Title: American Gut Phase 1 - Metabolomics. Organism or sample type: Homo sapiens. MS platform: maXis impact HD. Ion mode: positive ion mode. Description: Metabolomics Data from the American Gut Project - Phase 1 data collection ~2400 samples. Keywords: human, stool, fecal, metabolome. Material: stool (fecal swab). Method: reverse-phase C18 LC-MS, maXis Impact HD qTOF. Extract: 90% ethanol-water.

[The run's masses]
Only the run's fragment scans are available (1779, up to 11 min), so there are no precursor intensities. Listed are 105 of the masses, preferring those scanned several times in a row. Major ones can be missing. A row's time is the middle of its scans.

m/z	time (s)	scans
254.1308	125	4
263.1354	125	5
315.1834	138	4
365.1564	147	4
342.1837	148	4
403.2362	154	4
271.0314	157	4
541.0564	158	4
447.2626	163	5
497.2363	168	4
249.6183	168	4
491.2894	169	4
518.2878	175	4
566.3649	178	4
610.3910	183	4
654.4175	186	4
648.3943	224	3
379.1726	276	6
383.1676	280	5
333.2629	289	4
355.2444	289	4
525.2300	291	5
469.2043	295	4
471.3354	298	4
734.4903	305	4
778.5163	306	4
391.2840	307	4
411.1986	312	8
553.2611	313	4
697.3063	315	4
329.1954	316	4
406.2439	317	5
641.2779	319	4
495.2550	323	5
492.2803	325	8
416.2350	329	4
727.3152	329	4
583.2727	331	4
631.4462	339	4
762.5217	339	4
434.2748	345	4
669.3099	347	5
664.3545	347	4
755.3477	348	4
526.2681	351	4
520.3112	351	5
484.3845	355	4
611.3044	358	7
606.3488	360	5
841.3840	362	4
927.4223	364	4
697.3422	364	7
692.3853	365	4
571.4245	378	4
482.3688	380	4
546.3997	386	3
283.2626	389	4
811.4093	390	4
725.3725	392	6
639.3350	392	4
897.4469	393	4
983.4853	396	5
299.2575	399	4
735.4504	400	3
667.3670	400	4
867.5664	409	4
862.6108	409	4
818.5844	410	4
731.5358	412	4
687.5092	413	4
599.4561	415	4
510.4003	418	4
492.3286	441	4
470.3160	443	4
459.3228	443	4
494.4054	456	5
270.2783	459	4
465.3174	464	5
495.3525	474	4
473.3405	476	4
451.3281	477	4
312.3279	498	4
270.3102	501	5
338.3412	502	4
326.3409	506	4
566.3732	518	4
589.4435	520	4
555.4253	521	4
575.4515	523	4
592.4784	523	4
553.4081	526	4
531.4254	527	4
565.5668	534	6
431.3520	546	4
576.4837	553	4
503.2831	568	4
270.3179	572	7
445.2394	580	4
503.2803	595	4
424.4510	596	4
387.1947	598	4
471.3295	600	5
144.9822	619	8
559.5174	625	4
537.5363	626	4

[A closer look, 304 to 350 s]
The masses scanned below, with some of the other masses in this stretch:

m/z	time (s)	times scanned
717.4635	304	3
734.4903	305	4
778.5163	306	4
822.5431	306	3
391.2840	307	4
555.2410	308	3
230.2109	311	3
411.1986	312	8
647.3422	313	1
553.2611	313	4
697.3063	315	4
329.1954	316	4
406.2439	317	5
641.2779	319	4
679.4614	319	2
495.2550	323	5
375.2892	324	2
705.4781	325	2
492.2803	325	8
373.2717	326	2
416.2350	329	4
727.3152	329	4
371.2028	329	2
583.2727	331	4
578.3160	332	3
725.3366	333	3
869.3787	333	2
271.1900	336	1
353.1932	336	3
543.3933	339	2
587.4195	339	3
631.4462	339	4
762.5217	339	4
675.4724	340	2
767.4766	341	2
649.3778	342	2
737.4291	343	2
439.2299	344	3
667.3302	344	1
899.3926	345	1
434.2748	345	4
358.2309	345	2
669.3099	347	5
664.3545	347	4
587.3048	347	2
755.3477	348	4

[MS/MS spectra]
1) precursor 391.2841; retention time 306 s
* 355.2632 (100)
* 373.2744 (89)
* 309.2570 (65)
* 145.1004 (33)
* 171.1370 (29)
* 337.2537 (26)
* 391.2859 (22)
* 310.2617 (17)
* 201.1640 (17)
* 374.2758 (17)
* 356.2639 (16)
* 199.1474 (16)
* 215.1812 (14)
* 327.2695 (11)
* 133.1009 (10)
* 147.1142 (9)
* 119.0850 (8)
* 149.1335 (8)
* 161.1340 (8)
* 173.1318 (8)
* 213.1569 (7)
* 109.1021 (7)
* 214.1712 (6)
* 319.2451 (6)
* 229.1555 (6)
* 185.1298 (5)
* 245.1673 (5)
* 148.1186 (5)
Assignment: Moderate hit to 12-Ketolithocholic acid, C12CC(=O)C3(C)C(C(C)CCC(=O)O)CCC3C1CCC1CC(O)CCC12C; C24H38O4 as [M+H]+. The formula is firmer than the structure. (Lipids and lipid-like molecules > Steroids and steroid derivatives).
Peaks:
- 119.0850 = C9H11+
- 145.1004 = C11H13+
- 173.1318 = C13H17+
- 199.1474 = C15H19+
- 201.1640 = C15H21+
- 309.2570 = C23H33+
- 327.2695 = C23H35O+ (CH2O2 + H2O lost)
- 337.2537 = C24H33O+ (3 H2O lost)
- 355.2632 = C24H35O2+ (2 H2O lost)
- 373.2744 = C24H37O3+ (H2O lost)
- 391.2859 = C24H39O4+ (precursor)

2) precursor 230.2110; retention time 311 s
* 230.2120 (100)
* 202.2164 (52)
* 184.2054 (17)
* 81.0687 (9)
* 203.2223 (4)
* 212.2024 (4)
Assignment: Ion C13H28NO2+, likely [M+H]+ of C13H27NO2; structure open.
Peaks:
- 81.0687 = C6H9+
- 184.2054 = C12H26N+ (CH2O2 lost)
- 202.2164 = C12H28NO+ (CO lost)
- 230.2120 = C13H28NO2+ (precursor)

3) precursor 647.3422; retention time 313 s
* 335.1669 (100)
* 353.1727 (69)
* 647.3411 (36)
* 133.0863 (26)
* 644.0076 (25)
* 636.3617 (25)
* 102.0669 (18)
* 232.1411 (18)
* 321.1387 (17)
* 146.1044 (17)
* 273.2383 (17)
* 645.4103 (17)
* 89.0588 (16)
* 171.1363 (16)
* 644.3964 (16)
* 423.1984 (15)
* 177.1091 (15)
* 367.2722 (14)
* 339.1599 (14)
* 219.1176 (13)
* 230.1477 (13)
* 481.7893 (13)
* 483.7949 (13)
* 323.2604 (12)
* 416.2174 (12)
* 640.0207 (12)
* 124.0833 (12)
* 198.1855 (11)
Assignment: Low-mass fragments fit 89.0588 C4H9O2+. No confident formula. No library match.

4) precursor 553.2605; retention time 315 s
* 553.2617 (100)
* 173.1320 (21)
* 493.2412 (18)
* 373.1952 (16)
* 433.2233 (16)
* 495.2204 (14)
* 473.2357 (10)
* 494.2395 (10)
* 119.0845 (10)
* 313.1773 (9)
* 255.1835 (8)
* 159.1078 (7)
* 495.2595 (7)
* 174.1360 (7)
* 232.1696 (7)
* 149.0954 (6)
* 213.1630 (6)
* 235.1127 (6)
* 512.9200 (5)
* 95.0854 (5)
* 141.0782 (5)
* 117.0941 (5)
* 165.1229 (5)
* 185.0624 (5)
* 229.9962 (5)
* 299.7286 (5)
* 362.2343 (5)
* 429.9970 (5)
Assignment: Ion formula C26H42NaO11+; adduct and structure open. A better scan would help confirm this.

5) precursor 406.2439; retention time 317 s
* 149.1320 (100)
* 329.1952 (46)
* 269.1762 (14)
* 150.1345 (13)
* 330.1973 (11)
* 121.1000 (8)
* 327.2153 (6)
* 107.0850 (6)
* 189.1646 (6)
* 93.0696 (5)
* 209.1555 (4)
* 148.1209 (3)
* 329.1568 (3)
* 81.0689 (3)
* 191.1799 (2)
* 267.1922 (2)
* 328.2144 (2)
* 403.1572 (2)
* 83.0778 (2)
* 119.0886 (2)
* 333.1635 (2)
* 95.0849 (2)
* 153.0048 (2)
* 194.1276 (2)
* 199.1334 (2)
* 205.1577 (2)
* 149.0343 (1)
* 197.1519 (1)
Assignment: Ion C19H36NO8+, likely [M+NH4]+ of C19H32O8; structure open. Likely class: Carboxylic acids and derivatives.
Peaks:
- 93.0696 = C7H9+
- 107.0850 = C8H11+
- 121.1000 = C9H13+
- 149.1320 = C11H17+
- 269.1762 = C18H23NO+•
- 327.2153 = C18H31O5+ (CH5NO3 lost)
- 329.1952 = C17H29O6+ (C2H7NO2 lost)

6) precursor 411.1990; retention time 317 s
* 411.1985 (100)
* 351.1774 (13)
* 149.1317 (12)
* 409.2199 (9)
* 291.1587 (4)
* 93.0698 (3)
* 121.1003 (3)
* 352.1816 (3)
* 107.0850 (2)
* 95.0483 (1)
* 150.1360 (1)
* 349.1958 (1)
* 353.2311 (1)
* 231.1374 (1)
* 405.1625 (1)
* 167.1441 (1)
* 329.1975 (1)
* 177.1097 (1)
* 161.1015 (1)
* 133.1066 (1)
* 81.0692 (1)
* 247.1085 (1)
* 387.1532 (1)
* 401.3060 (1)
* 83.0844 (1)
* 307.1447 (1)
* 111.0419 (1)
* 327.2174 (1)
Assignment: Ion C19H32NaO8+, likely [M+Na]+ of C19H32O8; structure open. Likely class: Carboxylic acids and derivatives.
Peaks:
- 81.0692 = C6H9+
- 83.0844 = C6H11+
- 93.0698 = C7H9+
- 95.0483 = C6H7O+
- 107.0850 = C8H11+
- 111.0419 = C4H8NaO2+
- 121.1003 = C9H13+
- 149.1317 = C11H17+
- 291.1587 = C17H23O4+
- 327.2174 = C18H31O5+ (CHNaO3 lost)
- 349.1958 = C18H30NaO5+ (CH2O3 lost)
- 351.1774 = C17H28NaO6+ (C2H4O2 lost)
- 411.1985 = C19H32NaO8+ (precursor)

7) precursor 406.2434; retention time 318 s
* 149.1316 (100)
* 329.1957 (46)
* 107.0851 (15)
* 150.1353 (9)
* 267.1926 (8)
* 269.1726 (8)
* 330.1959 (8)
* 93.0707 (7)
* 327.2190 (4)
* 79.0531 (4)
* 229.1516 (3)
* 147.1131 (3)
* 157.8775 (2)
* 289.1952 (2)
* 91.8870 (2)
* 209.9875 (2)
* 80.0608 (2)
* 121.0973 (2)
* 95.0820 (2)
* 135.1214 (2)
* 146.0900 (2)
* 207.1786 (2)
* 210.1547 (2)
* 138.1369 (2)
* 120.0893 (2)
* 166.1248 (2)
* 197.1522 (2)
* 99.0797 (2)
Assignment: Ion C19H36NO8+, likely [M+NH4]+ of C19H32O8; structure open. Likely class: Carboxylic acids and derivatives.
Peaks:
- 93.0707 = C7H9+
- 107.0851 = C8H11+
- 149.1316 = C11H17+
- 269.1726 = C15H25O4+
- 329.1957 = C17H29O6+ (C2H7NO2 lost)

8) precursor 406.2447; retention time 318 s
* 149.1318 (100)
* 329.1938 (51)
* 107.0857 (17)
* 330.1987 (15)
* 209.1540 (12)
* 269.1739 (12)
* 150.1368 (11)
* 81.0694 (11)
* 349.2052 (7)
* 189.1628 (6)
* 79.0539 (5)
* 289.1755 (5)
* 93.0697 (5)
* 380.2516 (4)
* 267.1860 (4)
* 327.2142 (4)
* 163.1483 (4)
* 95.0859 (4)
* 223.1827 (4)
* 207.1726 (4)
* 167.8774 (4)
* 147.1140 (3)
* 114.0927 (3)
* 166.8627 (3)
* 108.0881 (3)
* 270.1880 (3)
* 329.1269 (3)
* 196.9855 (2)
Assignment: Ion C19H36NO8+, likely [M+NH4]+ of C19H32O8; structure open. Likely class: Carboxylic acids and derivatives.
Peaks:
- 79.0539 = C6H7+
- 81.0694 = C6H9+
- 93.0697 = C7H9+
- 107.0857 = C8H11+
- 149.1318 = C11H17+
- 189.1628 = C14H21+
- 209.1540 = C13H21O2+
- 269.1739 = C15H25O4+
- 327.2142 = C18H31O5+ (CH5NO3 lost)
- 329.1938 = C17H29O6+ (C2H7NO2 lost)

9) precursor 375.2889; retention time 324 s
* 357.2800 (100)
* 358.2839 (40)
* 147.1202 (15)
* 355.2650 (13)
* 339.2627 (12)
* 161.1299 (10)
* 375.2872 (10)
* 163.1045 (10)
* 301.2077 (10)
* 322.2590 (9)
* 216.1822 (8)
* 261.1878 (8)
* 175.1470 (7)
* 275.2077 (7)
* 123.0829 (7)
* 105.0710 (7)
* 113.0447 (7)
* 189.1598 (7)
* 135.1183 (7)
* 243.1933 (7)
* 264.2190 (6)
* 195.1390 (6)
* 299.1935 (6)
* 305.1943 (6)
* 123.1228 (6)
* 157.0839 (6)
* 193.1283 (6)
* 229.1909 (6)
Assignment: Ion formula C24H39O3+; adduct and structure open. Likely class: Steroids and steroid derivatives.
Peaks:
- 175.1470 = C13H19+
- 357.2800 = C24H37O2+ (H2O lost)
- 375.2872 = C24H39O3+ (precursor)

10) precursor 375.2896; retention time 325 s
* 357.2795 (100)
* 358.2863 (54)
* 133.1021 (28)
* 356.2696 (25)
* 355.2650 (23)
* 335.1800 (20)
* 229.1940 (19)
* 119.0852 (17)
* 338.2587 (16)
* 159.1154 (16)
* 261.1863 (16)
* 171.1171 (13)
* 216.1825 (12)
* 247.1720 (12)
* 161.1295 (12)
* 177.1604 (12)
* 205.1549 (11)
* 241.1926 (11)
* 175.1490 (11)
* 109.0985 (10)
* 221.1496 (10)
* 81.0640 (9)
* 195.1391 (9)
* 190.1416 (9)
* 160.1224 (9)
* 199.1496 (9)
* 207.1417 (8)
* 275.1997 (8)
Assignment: Ion formula C24H39O3+; adduct and structure open. Likely class: Steroids and steroid derivatives.
Peaks:
- 119.0852 = C9H11+
- 171.1171 = C13H15+
- 229.1940 = C17H25+
- 275.1997 = C18H27O2+
- 338.2587 = C24H34O+•
- 356.2696 = C24H36O2+•
- 357.2795 = C24H37O2+ (H2O lost)
- 358.2863 = C24H38O2+•

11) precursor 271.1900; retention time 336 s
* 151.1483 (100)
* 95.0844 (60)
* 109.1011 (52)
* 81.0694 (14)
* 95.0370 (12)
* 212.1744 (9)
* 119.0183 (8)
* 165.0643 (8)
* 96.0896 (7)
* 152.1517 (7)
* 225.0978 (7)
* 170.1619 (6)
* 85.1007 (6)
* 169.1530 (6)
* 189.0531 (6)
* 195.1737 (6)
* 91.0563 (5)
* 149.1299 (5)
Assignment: Ion C15H27O4+, likely [M+H]+ of C15H26O4; structure open.
Possible structures for C15H26O4 [M+H]+ (probability):
- [(Z)-2-acetyloxyundec-5-enyl] acetate, CCCCCC=CCCC(COC(C)=O)OC(C)=O (0.08)
- CC(=O)OCCC1C(C)(C)CCCC1(C)OC(C)=O (0.04)
- CCCCCC=CCC(CCOC(C)=O)OC(C)=O (in silico) (0.03)
- none of these (0.85)
Peaks:
- 81.0694 = C6H9+
- 85.1007 = C6H13+
- 95.0844 = C7H11+
- 109.1011 = C8H13+
- 151.1483 = C11H19+
- 195.1737 = C13H23O+ (C2H4O3 lost)

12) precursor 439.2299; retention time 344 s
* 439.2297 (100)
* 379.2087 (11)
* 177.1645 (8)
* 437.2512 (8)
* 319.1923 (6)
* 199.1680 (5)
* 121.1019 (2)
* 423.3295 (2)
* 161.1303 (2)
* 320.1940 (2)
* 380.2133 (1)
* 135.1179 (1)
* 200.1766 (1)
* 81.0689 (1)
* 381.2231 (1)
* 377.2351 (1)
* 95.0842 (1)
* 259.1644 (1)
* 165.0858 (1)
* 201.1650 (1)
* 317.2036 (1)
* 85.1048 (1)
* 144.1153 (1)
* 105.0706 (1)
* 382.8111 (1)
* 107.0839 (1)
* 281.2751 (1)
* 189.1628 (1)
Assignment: Ion C21H36NaO8+, likely [M+Na]+ of C21H36O8; structure open. Likely class: Carboxylic acids and derivatives.
Peaks:
- 81.0689 = C6H9+
- 105.0706 = C8H9+
- 121.1019 = C9H13+
- 177.1645 = C13H21+
- 189.1628 = C14H21+
- 199.1680 = C12H23O2+
- 379.2087 = C19H32NaO6+ (C2H4O2 lost)
- 381.2231 = C19H34NaO6+ (C2H2O2 lost)
- 439.2297 = C21H36NaO8+ (precursor)

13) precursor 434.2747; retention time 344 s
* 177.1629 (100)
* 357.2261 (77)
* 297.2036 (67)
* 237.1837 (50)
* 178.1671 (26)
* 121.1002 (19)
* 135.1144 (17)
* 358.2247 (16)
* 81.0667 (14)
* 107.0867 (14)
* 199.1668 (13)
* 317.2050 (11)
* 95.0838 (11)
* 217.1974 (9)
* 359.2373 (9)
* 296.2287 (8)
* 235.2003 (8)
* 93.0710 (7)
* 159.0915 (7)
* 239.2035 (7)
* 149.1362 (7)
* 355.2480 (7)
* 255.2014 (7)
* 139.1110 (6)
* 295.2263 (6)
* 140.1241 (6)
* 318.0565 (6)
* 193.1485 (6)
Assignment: Comes out with scan 12, and together they fit one molecule, C21H36O8, as [M+Na]+ there and [M+NH4]+ here. The ion is then C21H40NO8+.
Peaks:
- 121.1002 = C9H13+
- 139.1110 = C9H15O+
- 177.1629 = C13H21+
- 237.1837 = C15H25O2+
- 295.2263 = C18H31O3+
- 297.2036 = C17H29O4+
- 355.2480 = C20H35O5+ (CH5NO3 lost)
- 357.2261 = C19H33O6+ (C2H7NO2 lost)

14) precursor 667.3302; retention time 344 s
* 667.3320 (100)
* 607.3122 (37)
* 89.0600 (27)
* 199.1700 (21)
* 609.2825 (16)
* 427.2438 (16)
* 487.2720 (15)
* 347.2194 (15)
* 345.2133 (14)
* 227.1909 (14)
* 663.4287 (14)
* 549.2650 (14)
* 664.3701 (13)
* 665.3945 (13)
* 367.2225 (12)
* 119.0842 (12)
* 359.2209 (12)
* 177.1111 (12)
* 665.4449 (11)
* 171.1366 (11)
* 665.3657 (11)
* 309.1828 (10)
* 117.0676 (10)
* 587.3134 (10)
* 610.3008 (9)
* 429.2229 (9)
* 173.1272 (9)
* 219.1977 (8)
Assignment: Ion formula probably C32H52NaO13+.
Peaks:
- 89.0600 = C4H9O2+
- 171.1366 = C10H19O2+
- 199.1700 = C12H23O2+
- 359.2209 = C22H31O4+
- 367.2225 = C22H32NaO3+
- 427.2438 = C24H36NaO5+
- 429.2229 = C23H34NaO6+
- 487.2720 = C21H43O12+
- 607.3122 = C32H47O11+
- 667.3320 = C32H52NaO13+ (precursor)

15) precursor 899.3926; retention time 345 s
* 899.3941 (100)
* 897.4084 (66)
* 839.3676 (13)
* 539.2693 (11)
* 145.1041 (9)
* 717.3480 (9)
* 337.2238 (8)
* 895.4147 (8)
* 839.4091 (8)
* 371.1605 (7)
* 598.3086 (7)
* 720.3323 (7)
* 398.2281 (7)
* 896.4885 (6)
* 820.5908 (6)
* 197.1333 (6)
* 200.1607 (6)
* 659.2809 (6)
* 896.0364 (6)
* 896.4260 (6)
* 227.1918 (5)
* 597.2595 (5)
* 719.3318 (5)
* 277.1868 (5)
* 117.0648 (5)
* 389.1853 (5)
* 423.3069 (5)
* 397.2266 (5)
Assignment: Losses from the precursor: C2H4O2 to 839.3676. Low-mass fragments fit 117.0648 C4H9N2O2+. No confident formula. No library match.

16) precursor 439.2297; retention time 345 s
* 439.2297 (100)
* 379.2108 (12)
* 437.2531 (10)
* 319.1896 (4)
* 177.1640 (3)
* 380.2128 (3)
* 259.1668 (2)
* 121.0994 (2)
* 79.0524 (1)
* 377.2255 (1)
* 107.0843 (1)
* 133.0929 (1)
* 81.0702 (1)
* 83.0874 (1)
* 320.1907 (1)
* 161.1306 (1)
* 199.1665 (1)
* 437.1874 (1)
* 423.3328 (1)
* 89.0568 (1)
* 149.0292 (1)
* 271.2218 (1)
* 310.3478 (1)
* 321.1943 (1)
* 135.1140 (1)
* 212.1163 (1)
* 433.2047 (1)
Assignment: Ion formula probably C21H36NaO8+. A better scan would help confirm this.
Peaks:
- 81.0702 = C6H9+
- 177.1640 = C13H21+
- 259.1668 = C15H24NaO2+
- 319.1896 = C19H27O4+
- 379.2108 = C21H31O6+
- 439.2297 = C21H36NaO8+ (precursor)

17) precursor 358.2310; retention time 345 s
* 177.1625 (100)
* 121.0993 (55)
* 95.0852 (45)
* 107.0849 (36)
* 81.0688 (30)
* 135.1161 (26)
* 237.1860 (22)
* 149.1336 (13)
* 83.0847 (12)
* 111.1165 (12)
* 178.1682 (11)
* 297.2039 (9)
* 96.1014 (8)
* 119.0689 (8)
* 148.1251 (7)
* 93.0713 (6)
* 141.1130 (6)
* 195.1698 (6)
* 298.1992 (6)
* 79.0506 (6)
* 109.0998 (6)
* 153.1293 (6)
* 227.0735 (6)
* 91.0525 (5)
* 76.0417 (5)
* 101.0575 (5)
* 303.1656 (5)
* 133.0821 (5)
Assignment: Low-mass fragments fit 141.1130 C6H13N4+, 135.1161 C10H15+, 111.1165 C8H15+, 107.0849 C8H11+, 95.0852 C7H11+, 83.0847 C6H11+. No confident formula. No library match.

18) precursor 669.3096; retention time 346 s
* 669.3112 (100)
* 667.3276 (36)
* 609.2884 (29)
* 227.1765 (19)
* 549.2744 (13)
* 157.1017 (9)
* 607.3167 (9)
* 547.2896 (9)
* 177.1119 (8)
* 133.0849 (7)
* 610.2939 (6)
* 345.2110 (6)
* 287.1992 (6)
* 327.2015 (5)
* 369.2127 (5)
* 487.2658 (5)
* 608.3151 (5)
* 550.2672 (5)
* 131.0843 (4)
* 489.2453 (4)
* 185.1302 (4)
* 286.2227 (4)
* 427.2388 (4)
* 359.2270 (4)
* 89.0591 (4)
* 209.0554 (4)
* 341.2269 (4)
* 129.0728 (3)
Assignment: Ion formula probably C31H50NaO14+.
Peaks:
- 89.0591 = C4H9O2+
- 131.0843 = C10H11+
- 157.1017 = C12H13+
- 327.2015 = C14H31O8+
- 341.2269 = C26H29+
- 369.2127 = C16H33O9+
- 489.2453 = C25H38NaO8+
- 608.3151 = C30H49NaO11+•
- 669.3112 = C31H50NaO14+ (precursor)

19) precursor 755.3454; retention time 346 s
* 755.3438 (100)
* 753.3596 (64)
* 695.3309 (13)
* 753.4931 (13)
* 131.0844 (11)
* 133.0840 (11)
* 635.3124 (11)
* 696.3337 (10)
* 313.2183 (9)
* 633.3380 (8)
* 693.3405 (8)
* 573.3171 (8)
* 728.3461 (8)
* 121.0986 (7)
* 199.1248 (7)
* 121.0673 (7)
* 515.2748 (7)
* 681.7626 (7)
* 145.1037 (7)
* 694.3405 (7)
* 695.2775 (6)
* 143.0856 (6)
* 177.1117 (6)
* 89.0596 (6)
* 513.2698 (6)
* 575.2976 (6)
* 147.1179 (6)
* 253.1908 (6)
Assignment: Low-mass fragments fit 143.0856 C11H11+, 131.0844 C10H11+, 89.0596 C4H9O2+. No confident formula. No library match.

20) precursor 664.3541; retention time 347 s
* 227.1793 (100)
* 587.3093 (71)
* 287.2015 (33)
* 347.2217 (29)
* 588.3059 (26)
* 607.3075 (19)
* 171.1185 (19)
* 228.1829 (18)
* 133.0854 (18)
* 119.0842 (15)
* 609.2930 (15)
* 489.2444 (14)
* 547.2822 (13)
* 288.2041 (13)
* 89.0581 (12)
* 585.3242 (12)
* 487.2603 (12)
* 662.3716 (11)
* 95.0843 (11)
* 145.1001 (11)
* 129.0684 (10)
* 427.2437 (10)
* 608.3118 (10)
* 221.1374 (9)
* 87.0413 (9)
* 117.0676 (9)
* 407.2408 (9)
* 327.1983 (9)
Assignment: Ion formula probably C31H54NO14+. This ion alone may not settle the call.

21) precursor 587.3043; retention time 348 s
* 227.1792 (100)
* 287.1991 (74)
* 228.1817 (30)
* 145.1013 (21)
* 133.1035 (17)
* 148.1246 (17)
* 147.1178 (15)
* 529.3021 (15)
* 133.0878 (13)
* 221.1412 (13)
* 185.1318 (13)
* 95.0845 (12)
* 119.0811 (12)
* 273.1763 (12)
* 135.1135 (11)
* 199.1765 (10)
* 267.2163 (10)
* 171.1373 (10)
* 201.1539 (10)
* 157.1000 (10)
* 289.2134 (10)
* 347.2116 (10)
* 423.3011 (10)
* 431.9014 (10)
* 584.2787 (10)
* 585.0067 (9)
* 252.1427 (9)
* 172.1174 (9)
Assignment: Ion formula probably C29H47O12+. A better scan would help confirm this.
Peaks:
- 95.0845 = C7H11+
- 145.1013 = C11H13+
- 148.1246 = C11H16+•
- 157.1000 = C12H13+
- 171.1373 = C10H19O2+
- 185.1318 = C14H17+
- 227.1792 = C17H23+
- 287.1991 = C19H27O2+
- 529.3021 = C27H45O10+ (C2H2O2 lost)

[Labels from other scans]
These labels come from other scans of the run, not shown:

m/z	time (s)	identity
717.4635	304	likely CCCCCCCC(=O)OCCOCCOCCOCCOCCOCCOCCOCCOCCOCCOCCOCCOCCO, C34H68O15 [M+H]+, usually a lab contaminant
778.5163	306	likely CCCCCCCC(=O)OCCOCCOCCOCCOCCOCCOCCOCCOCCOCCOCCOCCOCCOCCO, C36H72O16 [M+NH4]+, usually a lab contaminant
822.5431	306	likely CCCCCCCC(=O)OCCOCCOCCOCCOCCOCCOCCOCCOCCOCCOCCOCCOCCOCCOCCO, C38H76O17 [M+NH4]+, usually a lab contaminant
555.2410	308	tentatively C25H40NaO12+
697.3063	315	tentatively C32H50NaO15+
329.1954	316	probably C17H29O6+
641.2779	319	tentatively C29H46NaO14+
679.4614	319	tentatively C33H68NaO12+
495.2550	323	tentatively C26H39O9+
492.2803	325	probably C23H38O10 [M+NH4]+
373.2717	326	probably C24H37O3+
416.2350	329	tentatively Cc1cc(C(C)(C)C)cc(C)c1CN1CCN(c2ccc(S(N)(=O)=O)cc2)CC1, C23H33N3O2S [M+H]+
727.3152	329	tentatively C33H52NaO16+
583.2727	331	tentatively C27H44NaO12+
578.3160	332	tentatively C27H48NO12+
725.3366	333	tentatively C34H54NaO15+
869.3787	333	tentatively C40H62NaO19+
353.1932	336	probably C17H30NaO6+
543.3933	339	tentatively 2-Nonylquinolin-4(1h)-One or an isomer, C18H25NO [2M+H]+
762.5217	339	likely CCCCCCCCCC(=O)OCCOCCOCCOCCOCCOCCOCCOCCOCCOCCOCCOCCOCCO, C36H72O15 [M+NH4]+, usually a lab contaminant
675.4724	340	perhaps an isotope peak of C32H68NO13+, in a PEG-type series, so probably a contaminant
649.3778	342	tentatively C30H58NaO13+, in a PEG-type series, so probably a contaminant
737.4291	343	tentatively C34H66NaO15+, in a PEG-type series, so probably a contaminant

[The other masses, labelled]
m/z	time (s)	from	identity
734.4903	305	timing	probably [M+NH4]+ of the molecule that gives 717.4635 (C34H68O15), usually a lab contaminant
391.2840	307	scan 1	tentatively 12-Ketolithocholic acid or an isomer, C24H38O4 [M+H]+
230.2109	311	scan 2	probably C13H27NO2 [M+H]+
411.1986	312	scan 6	probably C19H32O8 [M+Na]+
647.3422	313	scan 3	unassigned
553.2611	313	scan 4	probably C26H42NaO11+
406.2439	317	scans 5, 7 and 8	probably C19H32O8 [M+NH4]+
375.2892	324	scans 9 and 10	C24H39O3+
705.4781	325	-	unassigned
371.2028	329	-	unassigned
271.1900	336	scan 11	probably C15H26O4 [M+H]+
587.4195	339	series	likely an ethoxylated polymer, one of a series 44.026 Da apart in neutral mass
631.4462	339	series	likely an ethoxylated polymer, one of a series 44.026 Da apart in neutral mass
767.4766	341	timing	probably [M+Na]+ of the molecule that gives 762.5217 (C36H72O15), usually a lab contaminant
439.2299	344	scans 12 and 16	probably C21H36O8 [M+Na]+
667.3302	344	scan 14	tentatively C32H52NaO13+
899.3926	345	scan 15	unassigned
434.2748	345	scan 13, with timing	probably [M+NH4]+ of the molecule that gives 439.2299 (C21H36O8)
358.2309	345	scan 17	unassigned
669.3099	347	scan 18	tentatively C31H50NaO14+
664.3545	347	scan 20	tentatively C31H54NO14+
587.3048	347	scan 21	tentatively C29H47O12+
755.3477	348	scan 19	unassigned

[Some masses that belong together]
- At 304 s, 2 masses probably come from one molecule, likely CCCCCCCC(=O)OCCOCCOCCOCCOCCOCCOCCOCCOCCOCCOCCOCCOCCO (C34H68O15), usually a lab contaminant: 717.4635 [M+H]+ and 734.4903 [M+NH4]+.
- At 339 s, 2 masses probably come from one molecule, likely CCCCCCCCCC(=O)OCCOCCOCCOCCOCCOCCOCCOCCOCCOCCOCCOCCOCCO (C36H72O15), usually a lab contaminant: 762.5217 [M+NH4]+ and 767.4766 [M+Na]+.
- At 344 s, 2 masses probably come from one molecule, C21H36O8: 439.2299 [M+Na]+ and 434.2748 [M+NH4]+.